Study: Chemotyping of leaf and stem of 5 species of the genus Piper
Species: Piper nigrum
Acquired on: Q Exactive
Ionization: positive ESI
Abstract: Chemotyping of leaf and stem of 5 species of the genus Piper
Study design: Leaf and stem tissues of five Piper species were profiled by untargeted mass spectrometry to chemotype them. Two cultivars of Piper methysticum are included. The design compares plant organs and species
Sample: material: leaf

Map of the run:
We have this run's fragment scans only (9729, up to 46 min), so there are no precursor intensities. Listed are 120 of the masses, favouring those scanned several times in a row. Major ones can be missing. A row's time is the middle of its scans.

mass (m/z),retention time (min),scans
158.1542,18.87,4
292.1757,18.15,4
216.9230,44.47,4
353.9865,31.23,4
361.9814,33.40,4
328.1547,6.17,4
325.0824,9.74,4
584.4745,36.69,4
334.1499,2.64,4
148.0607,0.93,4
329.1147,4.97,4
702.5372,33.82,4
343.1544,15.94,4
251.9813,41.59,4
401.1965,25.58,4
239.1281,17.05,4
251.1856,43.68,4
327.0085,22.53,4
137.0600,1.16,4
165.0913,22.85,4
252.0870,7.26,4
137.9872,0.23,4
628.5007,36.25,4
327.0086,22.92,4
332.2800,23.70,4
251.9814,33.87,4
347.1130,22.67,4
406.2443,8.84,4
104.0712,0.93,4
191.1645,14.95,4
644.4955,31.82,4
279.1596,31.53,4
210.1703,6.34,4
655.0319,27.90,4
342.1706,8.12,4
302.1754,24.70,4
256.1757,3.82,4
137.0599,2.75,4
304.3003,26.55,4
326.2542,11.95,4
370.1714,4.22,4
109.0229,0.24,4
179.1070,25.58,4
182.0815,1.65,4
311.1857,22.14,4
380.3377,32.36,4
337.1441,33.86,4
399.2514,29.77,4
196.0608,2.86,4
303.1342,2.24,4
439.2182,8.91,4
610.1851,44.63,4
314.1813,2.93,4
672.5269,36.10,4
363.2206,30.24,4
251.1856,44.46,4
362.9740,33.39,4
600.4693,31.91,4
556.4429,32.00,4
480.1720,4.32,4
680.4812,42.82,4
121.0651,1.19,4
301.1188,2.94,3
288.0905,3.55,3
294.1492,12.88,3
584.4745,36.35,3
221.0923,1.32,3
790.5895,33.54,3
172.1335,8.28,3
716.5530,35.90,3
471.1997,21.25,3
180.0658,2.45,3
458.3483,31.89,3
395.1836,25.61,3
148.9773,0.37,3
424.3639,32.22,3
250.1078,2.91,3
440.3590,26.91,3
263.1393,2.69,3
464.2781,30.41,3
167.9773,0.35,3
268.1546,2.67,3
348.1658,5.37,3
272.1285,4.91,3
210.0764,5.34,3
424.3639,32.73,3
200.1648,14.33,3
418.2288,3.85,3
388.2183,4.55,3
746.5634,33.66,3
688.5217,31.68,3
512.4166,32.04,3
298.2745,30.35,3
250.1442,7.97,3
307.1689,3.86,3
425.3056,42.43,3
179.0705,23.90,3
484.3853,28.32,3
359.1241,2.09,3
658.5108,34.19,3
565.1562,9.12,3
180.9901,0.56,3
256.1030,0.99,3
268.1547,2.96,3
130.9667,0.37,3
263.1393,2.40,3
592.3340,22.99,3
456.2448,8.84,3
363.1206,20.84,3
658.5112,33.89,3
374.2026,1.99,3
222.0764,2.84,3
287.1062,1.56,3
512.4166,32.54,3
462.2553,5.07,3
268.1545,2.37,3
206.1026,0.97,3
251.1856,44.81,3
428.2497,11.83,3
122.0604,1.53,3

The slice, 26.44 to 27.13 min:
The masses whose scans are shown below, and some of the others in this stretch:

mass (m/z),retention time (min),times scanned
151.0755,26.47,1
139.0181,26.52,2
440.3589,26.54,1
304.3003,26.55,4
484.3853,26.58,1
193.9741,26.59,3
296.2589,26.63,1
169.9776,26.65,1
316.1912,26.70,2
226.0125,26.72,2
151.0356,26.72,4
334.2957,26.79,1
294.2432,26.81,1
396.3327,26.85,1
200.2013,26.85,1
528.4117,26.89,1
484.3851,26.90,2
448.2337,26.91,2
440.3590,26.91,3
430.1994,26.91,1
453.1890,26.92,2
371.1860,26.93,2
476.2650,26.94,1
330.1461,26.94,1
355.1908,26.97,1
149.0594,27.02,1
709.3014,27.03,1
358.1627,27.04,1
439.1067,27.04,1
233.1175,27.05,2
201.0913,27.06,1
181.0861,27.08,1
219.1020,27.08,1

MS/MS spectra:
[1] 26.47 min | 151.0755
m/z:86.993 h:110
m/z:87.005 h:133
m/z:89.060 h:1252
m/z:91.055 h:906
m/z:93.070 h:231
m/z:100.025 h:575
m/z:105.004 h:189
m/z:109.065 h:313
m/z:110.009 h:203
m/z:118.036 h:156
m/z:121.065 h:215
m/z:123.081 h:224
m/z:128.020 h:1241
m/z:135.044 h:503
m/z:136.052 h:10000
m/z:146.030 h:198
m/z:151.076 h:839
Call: Composition C9H11O2+; not identified further.
Annotated peaks:
  91.055 C7H7+ (C2H4O2 lost)
  135.044 C8H7O2+ (CH4 lost)
  136.052 C8H8O2+•
  151.076 C9H11O2+ precursor

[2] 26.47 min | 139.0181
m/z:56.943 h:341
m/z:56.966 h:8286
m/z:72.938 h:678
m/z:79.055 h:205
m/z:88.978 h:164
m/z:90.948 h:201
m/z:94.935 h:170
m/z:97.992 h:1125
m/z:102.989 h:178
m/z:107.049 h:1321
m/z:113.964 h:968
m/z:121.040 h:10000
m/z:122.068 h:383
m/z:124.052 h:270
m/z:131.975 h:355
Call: Likely calcium adduct ion: CaC4H7N2O+.

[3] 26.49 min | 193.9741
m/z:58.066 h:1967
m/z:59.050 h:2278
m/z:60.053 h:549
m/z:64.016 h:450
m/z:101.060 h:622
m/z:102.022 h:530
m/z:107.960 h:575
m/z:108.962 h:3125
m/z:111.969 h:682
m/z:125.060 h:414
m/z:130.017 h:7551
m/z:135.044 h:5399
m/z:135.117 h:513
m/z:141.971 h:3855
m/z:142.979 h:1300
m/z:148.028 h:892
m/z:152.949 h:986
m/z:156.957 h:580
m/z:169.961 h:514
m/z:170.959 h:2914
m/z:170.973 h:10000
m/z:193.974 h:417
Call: No annotation.

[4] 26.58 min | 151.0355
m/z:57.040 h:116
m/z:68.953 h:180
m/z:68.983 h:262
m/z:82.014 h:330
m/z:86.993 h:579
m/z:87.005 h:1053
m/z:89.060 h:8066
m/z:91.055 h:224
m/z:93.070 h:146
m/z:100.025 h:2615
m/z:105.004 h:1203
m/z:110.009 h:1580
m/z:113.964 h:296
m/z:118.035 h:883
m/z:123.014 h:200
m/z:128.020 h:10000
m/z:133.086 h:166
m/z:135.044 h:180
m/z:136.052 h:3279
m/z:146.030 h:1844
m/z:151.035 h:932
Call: Likely magnesium adduct ion: MgC5H7N2O2+.

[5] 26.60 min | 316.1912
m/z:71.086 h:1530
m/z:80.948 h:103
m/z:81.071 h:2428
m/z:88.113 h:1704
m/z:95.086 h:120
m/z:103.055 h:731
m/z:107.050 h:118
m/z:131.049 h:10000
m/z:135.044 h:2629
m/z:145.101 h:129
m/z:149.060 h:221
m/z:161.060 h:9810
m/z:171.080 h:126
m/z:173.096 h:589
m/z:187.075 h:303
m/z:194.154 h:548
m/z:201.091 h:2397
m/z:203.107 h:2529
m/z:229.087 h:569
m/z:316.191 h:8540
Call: Ion C19H26NO3+, likely [M+H]+ of C19H25NO3; structure open. Class: Benzodioxoles.
Annotated peaks:
  71.086 C5H11+
  81.071 C6H9+
  88.113 C5H14N+
  103.055 C8H7+
  131.049 C9H7O+ (C10H19NO2 lost)
  135.044 C8H7O2+ (C11H19NO lost)
  161.060 C10H9O2+ (C9H17NO lost)
  173.096 C12H13O+ (C7H13NO2 lost)
  194.154 C12H20NO+ (C7H6O2 lost)
  201.091 C13H13O2+ (C6H13NO lost)
  203.107 C13H15O2+ (C6H11NO lost)
  229.087 C14H13O3+ (C5H13N lost)
  316.191 C19H26NO3+ precursor
Ranked candidates for C19H25NO3 [M+H]+:
  CC(C)CCNC(=O)C=CCCC=Cc1ccc2c(c1)OCO2 (in silico) (0.09)
  piperettine, O=C(CCCCC=Cc1ccc2c(c1)OCO2)N1CCCCC1 (0.05)
  CCC(C)CNC(=O)C=CCCC=Cc1ccc2c(c1)OCO2 (in silico) (0.04)
  not listed (0.82)

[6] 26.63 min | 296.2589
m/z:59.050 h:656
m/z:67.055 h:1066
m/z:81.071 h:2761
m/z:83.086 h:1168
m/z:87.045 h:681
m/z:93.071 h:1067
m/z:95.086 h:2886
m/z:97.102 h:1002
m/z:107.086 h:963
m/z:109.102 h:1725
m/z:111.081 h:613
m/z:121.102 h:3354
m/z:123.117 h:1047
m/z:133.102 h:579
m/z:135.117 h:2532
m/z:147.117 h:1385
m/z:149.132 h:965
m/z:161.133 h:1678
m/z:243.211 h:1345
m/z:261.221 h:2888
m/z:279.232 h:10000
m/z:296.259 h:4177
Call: Composition C18H34NO2+; not identified further.
Annotated peaks:
  59.050 C3H7O+
  67.055 C5H7+
  81.071 C6H9+
  83.086 C6H11+
  87.045 C4H7O2+
  93.071 C7H9+
  95.086 C7H11+
  97.102 C7H13+ (C11H21NO2 lost)
  107.086 C8H11+ (C10H23NO2 lost)
  109.102 C8H13+ (C10H21NO2 lost)
  111.081 C7H11O+ (C11H23NO lost)
  121.102 C9H13+ (C9H21NO2 lost)
  123.117 C9H15+ (C9H19NO2 lost)
  133.102 C10H13+
  135.117 C10H15+ (C8H19NO2 lost)
  147.117 C11H15+
  149.132 C11H17+ (C7H17NO2 lost)
  161.133 C12H17+
  243.211 C18H27+ (2 H2O + NH3 lost)
  261.221 C18H29O+ (H2O + NH3 lost)
  279.232 C18H31O2+ (NH3 lost)
  296.259 C18H34NO2+ precursor

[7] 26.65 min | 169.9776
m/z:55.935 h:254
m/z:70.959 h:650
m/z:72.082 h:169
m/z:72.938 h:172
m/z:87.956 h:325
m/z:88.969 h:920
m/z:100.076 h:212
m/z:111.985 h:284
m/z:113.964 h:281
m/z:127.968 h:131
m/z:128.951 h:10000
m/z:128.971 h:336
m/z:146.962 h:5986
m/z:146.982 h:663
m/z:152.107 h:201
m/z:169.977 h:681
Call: Likely inorganic or metal-containing ion.

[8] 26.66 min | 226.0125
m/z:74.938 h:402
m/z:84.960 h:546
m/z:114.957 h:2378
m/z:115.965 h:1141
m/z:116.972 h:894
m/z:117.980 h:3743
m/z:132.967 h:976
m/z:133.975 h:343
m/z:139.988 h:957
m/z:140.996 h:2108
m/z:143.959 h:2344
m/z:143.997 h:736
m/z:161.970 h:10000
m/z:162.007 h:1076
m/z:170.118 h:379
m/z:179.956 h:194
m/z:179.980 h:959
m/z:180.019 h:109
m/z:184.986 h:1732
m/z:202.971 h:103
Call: Likely inorganic or metal-containing ion.

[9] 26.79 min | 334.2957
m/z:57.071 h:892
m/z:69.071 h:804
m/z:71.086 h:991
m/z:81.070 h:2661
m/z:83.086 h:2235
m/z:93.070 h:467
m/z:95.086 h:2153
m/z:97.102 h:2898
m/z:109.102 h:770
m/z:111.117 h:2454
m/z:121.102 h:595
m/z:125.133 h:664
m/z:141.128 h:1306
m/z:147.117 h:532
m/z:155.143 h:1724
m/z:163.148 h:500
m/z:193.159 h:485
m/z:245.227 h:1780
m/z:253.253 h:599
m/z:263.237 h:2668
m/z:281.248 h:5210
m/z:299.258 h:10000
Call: Formula C18H36O4, ion [M+NH4]+. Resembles 9,10-Dihydroxystearic acid (CCCCCCCCC(O)C(O)CCCCCCCC(=O)O) but not peak for peak; possibly an isomer. Branching and double-bond position are not determined by this spectrum.
Annotated peaks:
  57.071 C4H9+
  69.071 C5H9+
  71.086 C5H11+
  81.070 C6H9+
  83.086 C6H11+
  95.086 C7H11+
  97.102 C7H13+
  109.102 C8H13+
  245.227 C18H29+
  263.237 C18H31O+
  281.248 C18H33O2+ (2 H2O + NH3 lost)
  299.258 C18H35O3+ (H2O + NH3 lost)

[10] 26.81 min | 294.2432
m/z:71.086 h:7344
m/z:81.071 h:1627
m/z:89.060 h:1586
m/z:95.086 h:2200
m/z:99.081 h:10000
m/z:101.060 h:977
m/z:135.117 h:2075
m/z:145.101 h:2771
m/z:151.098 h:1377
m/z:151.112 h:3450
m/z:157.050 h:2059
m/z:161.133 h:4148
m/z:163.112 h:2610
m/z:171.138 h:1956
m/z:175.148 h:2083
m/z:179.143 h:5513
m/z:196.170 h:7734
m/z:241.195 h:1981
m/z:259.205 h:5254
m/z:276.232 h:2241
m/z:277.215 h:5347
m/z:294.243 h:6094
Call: Tentatively the lipid FA 18:3;O amide (C18H31NO2, [M+H]+).
Annotated peaks:
  71.086 C5H11+
  81.071 C6H9+
  95.086 C7H11+ (C11H21NO2 lost)
  99.081 C6H11O+ (C12H21NO lost)
  101.060 C5H9O2+ (C13H23N lost)
  135.117 C10H15+ (C8H17NO2 lost)
  145.101 C11H13+
  151.112 C10H15O+ (C8H17NO lost)
  161.133 C12H17+ (C6H15NO2 lost)
  163.112 C11H15O+ (C7H17NO lost)
  171.138 C10H19O2+ (C8H13N lost)
  175.148 C13H19+ (C5H13NO2 lost)
  179.143 C12H19O+ (C6H13NO lost)
  196.170 C12H22NO+ (C6H10O lost)
  241.195 C18H25+ (2 H2O + NH3 lost)
  276.232 C18H30NO+ (H2O lost)
  294.243 C18H32NO2+ precursor

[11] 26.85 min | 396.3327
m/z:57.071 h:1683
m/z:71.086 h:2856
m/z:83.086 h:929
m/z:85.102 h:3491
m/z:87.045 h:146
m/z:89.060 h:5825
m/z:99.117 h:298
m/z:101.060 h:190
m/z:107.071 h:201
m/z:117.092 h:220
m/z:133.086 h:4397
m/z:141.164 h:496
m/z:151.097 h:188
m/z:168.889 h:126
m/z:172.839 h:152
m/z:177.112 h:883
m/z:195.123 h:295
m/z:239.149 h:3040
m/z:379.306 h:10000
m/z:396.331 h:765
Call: [M+NH4]+ of C20H42O6; a weak lead is 2-[2-[2-[2-(2-decoxyethoxy)ethoxy]ethoxy]ethoxy]ethanol, CCCCCCCCCCOCCOCCOCCOCCOCCO or something close to it. Class: Organooxygen compounds.
Annotated peaks:
  57.071 C4H9+
  71.086 C5H11+
  83.086 C6H11+
  85.102 C6H13+
  89.060 C4H9O2+
  133.086 C6H13O3+
  141.164 C10H21+
  177.112 C8H17O4+
  239.149 C10H23O6+ (C10H23N lost)
  379.306 C20H43O6+ (NH3 lost)
  396.331 C20H46NO6+ precursor
Ranked candidates for C20H42O6 [M+NH4]+:
  2-[2-[2-[2-(2-decoxyethoxy)ethoxy]ethoxy]ethoxy]ethanol, CCCCCCCCCCOCCOCCOCCOCCOCCO (0.32)
  CCCCC(C)CCCCOCCOCCOCCOCCOCCO (0.06)
  CCCCCCC(C)CCOCCOCCOCCOCCOCCO (0.05)
  CC(C)CCCCCCCOCCOCCOCCOCCOCCO (0.04)
  CCCCCC(C)CCCOCCOCCOCCOCCOCCO (0.04)
  not listed (0.49)

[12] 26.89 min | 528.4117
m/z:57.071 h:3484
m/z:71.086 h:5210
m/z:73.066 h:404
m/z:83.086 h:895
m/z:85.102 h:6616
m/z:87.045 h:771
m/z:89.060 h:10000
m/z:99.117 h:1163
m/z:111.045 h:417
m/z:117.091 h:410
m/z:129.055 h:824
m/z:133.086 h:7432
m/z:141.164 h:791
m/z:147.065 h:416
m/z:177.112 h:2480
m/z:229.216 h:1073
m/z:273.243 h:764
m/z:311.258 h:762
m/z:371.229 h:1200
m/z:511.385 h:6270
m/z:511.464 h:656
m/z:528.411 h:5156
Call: Ion C26H58NO9+, likely [M+NH4]+ of C26H54O9; structure open. Class: Organooxygen compounds.
Annotated peaks:
  57.071 C4H9+
  71.086 C5H11+
  73.066 C4H9O+
  83.086 C6H11+
  85.102 C6H13+
  87.045 C4H7O2+
  89.060 C4H9O2+
  99.117 C7H15+
  111.045 C6H7O2+
  117.091 C6H13O2+
  129.055 C6H9O3+
  133.086 C6H13O3+
  141.164 C10H21+
  147.065 C6H11O4+
  177.112 C8H17O4+
  229.216 C14H29O2+
  273.243 C16H33O3+
  371.229 C16H35O9+ (C10H23N lost)
  511.385 C26H55O9+ (NH3 lost)
  528.411 C26H58NO9+ precursor
Ranked candidates for C26H54O9 [M+NH4]+:
  CCCCCCCCCCOCCOCCOCCOCCOCCOCCOCCOCCO (0.51)
  not listed (0.49)

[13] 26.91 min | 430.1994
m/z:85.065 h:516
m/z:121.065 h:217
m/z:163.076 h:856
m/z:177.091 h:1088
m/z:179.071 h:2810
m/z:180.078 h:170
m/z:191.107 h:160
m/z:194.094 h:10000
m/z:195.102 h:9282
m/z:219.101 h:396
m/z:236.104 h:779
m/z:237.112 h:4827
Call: Formula candidates: C20H33NO7P+, score 0.39; C25H29NNaO4+, score 0.13. Fragments with one fitting formula: 85.065 C5H9O+.

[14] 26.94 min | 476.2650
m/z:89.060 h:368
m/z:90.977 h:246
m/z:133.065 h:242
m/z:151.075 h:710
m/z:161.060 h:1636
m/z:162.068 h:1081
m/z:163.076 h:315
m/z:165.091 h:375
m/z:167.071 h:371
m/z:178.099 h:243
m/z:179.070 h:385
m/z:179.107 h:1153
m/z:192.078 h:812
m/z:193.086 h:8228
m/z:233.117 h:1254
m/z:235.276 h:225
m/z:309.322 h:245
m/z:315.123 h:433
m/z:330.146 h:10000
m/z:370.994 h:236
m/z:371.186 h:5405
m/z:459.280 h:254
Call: Ion C26H38NO7+, likely [M+NH4]+ of C26H34O7; structure open.
Annotated peaks:
  151.075 C9H11O2+
  161.060 C10H9O2+
  162.068 C10H10O2+•
  179.107 C11H15O2+
  193.086 C11H13O3+
  233.117 C14H17O3+
  315.123 C18H19O5+ (C8H19NO2 lost)
  330.146 C19H22O5+•
  371.186 C22H27O5+ (C4H11NO2 lost)

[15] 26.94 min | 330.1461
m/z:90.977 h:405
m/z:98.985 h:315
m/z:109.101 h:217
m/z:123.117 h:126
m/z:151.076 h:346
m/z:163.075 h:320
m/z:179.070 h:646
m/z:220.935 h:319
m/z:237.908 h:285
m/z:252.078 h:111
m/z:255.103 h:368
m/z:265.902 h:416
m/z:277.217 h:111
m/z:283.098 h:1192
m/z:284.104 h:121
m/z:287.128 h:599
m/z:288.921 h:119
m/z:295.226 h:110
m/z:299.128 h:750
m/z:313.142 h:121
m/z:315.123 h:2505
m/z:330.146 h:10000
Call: Fragments with one fitting formula: 151.076 C9H11O2+, 123.117 C9H15+, 109.101 C8H13+.

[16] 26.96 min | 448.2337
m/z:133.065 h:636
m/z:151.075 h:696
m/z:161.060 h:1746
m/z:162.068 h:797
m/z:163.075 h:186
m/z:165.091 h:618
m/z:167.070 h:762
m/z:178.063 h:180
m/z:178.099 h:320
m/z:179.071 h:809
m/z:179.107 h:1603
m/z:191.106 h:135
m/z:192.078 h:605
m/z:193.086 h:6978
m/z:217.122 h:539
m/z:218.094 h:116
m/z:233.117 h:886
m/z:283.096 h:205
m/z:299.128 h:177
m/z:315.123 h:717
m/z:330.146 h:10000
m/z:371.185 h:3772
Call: Composition C24H34NO7+; not identified further.
Annotated peaks:
  133.065 C9H9O+
  151.075 C9H11O2+
  161.060 C10H9O2+
  165.091 C10H13O2+
  167.070 C9H11O3+
  179.071 C10H11O3+
  179.107 C11H15O2+
  193.086 C11H13O3+
  217.122 C14H17O2+
  233.117 C14H17O3+
  315.123 C18H19O5+ (C6H15NO2 lost)
  330.146 C19H22O5+•
  371.185 C22H27O5+ (C2H7NO2 lost)

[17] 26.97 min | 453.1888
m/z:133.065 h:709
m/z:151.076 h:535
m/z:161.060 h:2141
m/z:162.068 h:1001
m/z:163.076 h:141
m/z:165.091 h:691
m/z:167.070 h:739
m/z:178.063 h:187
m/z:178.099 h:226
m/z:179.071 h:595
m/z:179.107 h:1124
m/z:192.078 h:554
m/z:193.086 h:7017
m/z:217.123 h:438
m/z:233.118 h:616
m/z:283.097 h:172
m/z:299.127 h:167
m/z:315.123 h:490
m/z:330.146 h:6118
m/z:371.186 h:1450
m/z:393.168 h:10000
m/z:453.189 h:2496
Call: Ion C24H30NaO7+, likely [M+Na]+ of C24H30O7; structure open.
Annotated peaks:
  133.065 C9H9O+
  151.076 C9H11O2+
  161.060 C10H9O2+
  162.068 C10H10O2+•
  165.091 C10H13O2+
  167.070 C9H11O3+
  179.071 C10H11O3+
  179.107 C11H15O2+
  193.086 C11H13O3+
  217.123 C14H17O2+
  233.118 C14H17O3+
  315.123 C18H19O5+ (C6H11NaO2 lost)
  330.146 C19H22O5+•
  371.186 C22H27O5+ (C2H3NaO2 lost)
  393.168 C22H26NaO5+ (C2H4O2 lost)
  453.189 C24H30NaO7+ precursor
Ranked candidates for C24H30O7 [M+Na]+:
  Piperkadsin b, C=CCC1(C(C)C(OC(C)=O)c2ccc(OC)c(OC)c2)C=C(OC)C(OC)=CC1=O (0.19)
  C=CCc1cc(OC)c(OC)cc1OC(C)C(OC(C)=O)c1ccc(OC)c(OC)c1 (0.15)
  C=CCc1ccc(OC)c(OC(C)C(OC(C)=O)c2ccc(OC)c(OC)c2)c1OC (0.04)
  not listed (0.62)

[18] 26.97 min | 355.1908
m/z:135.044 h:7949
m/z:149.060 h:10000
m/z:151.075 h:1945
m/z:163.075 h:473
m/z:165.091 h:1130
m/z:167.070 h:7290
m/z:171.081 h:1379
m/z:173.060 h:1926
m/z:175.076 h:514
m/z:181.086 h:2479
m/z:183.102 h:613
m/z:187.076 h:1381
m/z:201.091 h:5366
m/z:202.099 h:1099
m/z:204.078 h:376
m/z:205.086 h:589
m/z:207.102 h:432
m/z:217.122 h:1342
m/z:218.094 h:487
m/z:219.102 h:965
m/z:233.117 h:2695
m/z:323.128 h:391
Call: Level 4: C22H27O4+.
Annotated peaks:
  135.044 C8H7O2+
  149.060 C9H9O2+
  151.075 C9H11O2+
  163.075 C10H11O2+ (C12H16O2 lost)
  165.091 C10H13O2+ (C12H14O2 lost)
  167.070 C9H11O3+ (C13H16O lost)
  171.081 C12H11O+ (C10H16O3 lost)
  173.060 C11H9O2+ (C11H18O2 lost)
  175.076 C11H11O2+ (C11H16O2 lost)
  181.086 C10H13O3+ (C12H14O lost)
  183.102 C10H15O3+ (C12H12O lost)
  187.076 C12H11O2+ (C10H16O2 lost)
  201.091 C13H13O2+ (C9H14O2 lost)
  202.099 C13H14O2+•
  205.086 C12H13O3+ (C10H14O lost)
  207.102 C12H15O3+ (C10H12O lost)
  217.122 C14H17O2+ (C8H10O2 lost)
  219.102 C13H15O3+ (C9H12O lost)
  233.117 C14H17O3+ (C8H10O lost)

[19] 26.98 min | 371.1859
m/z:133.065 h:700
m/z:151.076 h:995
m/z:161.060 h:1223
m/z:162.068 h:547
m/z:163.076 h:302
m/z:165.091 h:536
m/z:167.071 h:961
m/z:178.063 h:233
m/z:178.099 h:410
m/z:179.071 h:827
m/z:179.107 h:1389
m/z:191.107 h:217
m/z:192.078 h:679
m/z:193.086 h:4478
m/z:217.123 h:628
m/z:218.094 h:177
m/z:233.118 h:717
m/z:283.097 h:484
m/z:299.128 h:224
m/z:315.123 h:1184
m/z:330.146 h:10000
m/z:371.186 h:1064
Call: Composition C22H27O5+; not identified further.
Annotated peaks:
  133.065 C9H9O+
  151.076 C9H11O2+
  161.060 C10H9O2+
  165.091 C10H13O2+
  167.071 C9H11O3+
  179.071 C10H11O3+ (C12H16O2 lost)
  179.107 C11H15O2+ (C11H12O3 lost)
  193.086 C11H13O3+ (C11H14O2 lost)
  217.123 C14H17O2+ (C8H10O3 lost)
  233.118 C14H17O3+ (C8H10O2 lost)
  283.097 C17H15O4+ (C5H12O lost)
  315.123 C18H19O5+ (C4H8 lost)
  330.146 C19H22O5+•
  371.186 C22H27O5+ precursor

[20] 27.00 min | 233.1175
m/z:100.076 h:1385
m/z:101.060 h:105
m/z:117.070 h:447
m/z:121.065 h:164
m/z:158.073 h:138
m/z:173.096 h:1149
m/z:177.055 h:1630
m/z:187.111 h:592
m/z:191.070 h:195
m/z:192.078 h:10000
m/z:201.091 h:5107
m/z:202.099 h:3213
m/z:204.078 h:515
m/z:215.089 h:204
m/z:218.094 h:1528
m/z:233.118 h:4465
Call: Composition C14H17O3+; not identified further.
Annotated peaks:
  117.070 C9H9+ (C5H8O3 lost)
  173.096 C12H13O+ (C2H4O2 lost)
  177.055 C10H9O3+ (C4H8 lost)
  187.111 C13H15O+ (CH2O2 lost)
  192.078 C11H12O3+•
  201.091 C13H13O2+ (CH4O lost)
  202.099 C13H14O2+•
  218.094 C13H14O3+•
  233.118 C14H17O3+ precursor

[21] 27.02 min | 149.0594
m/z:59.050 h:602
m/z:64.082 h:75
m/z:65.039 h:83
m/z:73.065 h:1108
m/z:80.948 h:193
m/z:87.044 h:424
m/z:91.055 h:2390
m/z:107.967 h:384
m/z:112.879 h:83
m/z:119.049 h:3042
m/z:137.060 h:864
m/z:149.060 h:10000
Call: Composition C9H9O2+; not identified further. Possibly formed in the source.
Annotated peaks:
  91.055 C7H7+ (C2H2O2 lost)
  119.049 C8H7O+ (CH2O lost)
  149.060 C9H9O2+ precursor

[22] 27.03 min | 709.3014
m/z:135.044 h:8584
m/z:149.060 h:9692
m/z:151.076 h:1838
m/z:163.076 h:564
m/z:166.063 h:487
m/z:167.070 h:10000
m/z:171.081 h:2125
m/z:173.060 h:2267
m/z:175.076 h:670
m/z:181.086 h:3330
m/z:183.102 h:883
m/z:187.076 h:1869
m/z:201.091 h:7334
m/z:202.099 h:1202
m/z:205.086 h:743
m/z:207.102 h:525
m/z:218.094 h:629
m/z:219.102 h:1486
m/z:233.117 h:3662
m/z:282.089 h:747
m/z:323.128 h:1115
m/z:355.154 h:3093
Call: Composition C42H45O10+; not identified further. This ion alone may not settle the call.
Annotated peaks:
  135.044 C8H7O2+
  149.060 C9H9O2+
  151.076 C9H11O2+
  163.076 C10H11O2+
  167.070 C9H11O3+
  171.081 C12H11O+
  173.060 C11H9O2+
  175.076 C11H11O2+
  181.086 C10H13O3+
  183.102 C10H15O3+
  187.076 C12H11O2+
  201.091 C13H13O2+
  202.099 C13H14O2+•
  205.086 C12H13O3+
  207.102 C12H15O3+
  219.102 C13H15O3+
  233.117 C14H17O3+
  323.128 C20H19O4+
  355.154 C21H23O5+

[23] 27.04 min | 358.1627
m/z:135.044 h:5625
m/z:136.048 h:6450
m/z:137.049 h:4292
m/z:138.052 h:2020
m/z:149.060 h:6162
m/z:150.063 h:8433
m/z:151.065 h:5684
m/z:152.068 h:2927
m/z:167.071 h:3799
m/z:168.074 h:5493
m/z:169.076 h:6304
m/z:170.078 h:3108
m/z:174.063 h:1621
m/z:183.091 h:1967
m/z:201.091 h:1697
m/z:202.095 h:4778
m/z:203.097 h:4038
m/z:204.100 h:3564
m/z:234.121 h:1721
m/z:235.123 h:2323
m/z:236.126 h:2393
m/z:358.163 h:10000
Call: Fragments with one fitting formula: 167.071 C9H11O3+.

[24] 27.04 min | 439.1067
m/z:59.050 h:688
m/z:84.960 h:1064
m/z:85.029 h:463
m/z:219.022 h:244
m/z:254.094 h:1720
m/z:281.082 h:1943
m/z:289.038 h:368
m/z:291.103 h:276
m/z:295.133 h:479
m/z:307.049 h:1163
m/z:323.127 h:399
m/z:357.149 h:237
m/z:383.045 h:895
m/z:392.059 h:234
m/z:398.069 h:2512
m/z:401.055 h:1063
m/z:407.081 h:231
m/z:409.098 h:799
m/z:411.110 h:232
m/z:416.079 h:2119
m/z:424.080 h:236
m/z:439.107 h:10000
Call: Precursor loses C4H8 to 383.045. Fragments with one fitting formula: 85.029 C4H5O2+.

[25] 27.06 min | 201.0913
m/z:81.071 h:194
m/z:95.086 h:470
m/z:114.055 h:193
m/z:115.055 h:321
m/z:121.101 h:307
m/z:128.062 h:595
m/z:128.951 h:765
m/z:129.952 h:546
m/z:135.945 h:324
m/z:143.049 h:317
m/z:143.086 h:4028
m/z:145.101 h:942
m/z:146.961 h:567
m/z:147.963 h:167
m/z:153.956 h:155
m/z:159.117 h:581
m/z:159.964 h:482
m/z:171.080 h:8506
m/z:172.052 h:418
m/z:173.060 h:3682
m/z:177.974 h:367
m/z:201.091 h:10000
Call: Composition C13H13O2+; not identified further.
Annotated peaks:
  143.086 C11H11+ (C2H2O2 lost)
  145.101 C11H13+ (C2O2 lost)
  171.080 C12H11O+ (CH2O lost)
  173.060 C11H9O2+ (C2H4 lost)
  201.091 C13H13O2+ precursor

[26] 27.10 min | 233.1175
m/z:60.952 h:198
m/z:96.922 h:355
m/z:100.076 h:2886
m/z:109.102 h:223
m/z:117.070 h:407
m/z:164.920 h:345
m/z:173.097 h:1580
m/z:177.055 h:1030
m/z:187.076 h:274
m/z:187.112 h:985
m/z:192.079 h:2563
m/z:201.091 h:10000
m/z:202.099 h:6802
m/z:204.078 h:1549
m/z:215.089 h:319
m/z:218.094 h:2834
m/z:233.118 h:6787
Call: Composition C14H17O3+; not identified further.
Annotated peaks:
  117.070 C9H9+ (C5H8O3 lost)
  173.097 C12H13O+ (C2H4O2 lost)
  177.055 C10H9O3+ (C4H8 lost)
  187.112 C13H15O+ (CH2O2 lost)
  192.079 C11H12O3+•
  201.091 C13H13O2+ (CH4O lost)
  202.099 C13H14O2+•
  204.078 C12H12O3+•
  218.094 C13H14O3+•
  233.118 C14H17O3+ precursor

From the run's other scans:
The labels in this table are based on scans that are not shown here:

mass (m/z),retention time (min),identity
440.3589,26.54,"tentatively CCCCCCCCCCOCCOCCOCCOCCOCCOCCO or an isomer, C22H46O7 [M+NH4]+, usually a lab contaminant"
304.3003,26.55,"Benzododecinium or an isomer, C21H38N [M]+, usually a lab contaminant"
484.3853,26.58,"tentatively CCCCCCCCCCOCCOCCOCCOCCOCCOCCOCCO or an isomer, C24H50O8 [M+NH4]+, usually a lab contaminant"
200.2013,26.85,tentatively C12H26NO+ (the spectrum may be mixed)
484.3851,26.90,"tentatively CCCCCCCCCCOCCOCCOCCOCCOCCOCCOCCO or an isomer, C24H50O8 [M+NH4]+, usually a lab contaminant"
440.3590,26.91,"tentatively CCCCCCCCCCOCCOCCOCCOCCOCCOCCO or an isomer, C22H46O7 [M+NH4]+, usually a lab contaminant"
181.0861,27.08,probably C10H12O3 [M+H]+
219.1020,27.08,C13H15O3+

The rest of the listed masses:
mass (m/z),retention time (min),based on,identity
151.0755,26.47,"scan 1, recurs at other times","C9H11O2+ (perhaps background, or a peak's tail)"
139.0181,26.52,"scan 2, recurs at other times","probably a calcium adduct ion (perhaps background, or a peak's tail)"
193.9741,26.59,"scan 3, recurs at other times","unlabelled (perhaps background, or a peak's tail)"
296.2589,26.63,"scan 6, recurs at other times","C18H34NO2+ (perhaps background, or a peak's tail)"
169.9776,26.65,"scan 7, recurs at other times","probably an inorganic or metal-containing ion (perhaps background, or a peak's tail)"
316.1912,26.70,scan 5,probably C19H25NO3 [M+H]+
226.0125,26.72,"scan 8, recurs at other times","probably an inorganic or metal-containing ion (perhaps background, or a peak's tail)"
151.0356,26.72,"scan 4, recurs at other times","probably a magnesium adduct ion (perhaps background, or a peak's tail)"
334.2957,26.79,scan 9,"tentatively 9,10-Dihydroxystearic acid or an isomer, C18H36O4 [M+NH4]+"
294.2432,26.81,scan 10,"tentatively FA 18:3;O amide, C18H31NO2 [M+H]+"
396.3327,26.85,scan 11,"tentatively 2-[2-[2-[2-(2-decoxyethoxy)ethoxy]ethoxy]ethoxy]ethanol or an isomer, C20H42O6 [M+NH4]+, usually a lab contaminant"
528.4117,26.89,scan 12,"probably C26H54O9 [M+NH4]+, in a PEG-type series, so probably a contaminant"
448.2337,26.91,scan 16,C24H34NO7+
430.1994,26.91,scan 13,unlabelled
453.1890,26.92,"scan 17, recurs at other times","probably C24H30O7 [M+Na]+ (perhaps background, or a peak's tail)"
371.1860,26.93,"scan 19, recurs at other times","C22H27O5+ (perhaps background, or a peak's tail)"
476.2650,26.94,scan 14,probably C26H34O7 [M+NH4]+
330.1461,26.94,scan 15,unlabelled
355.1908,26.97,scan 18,C22H27O4+
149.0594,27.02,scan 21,C9H9O2+
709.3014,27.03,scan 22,probably C42H45O10+
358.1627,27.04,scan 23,unlabelled
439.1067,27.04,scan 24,unlabelled
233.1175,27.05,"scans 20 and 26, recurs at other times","C14H17O3+ (perhaps background, or a peak's tail)"
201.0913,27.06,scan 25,C13H13O2+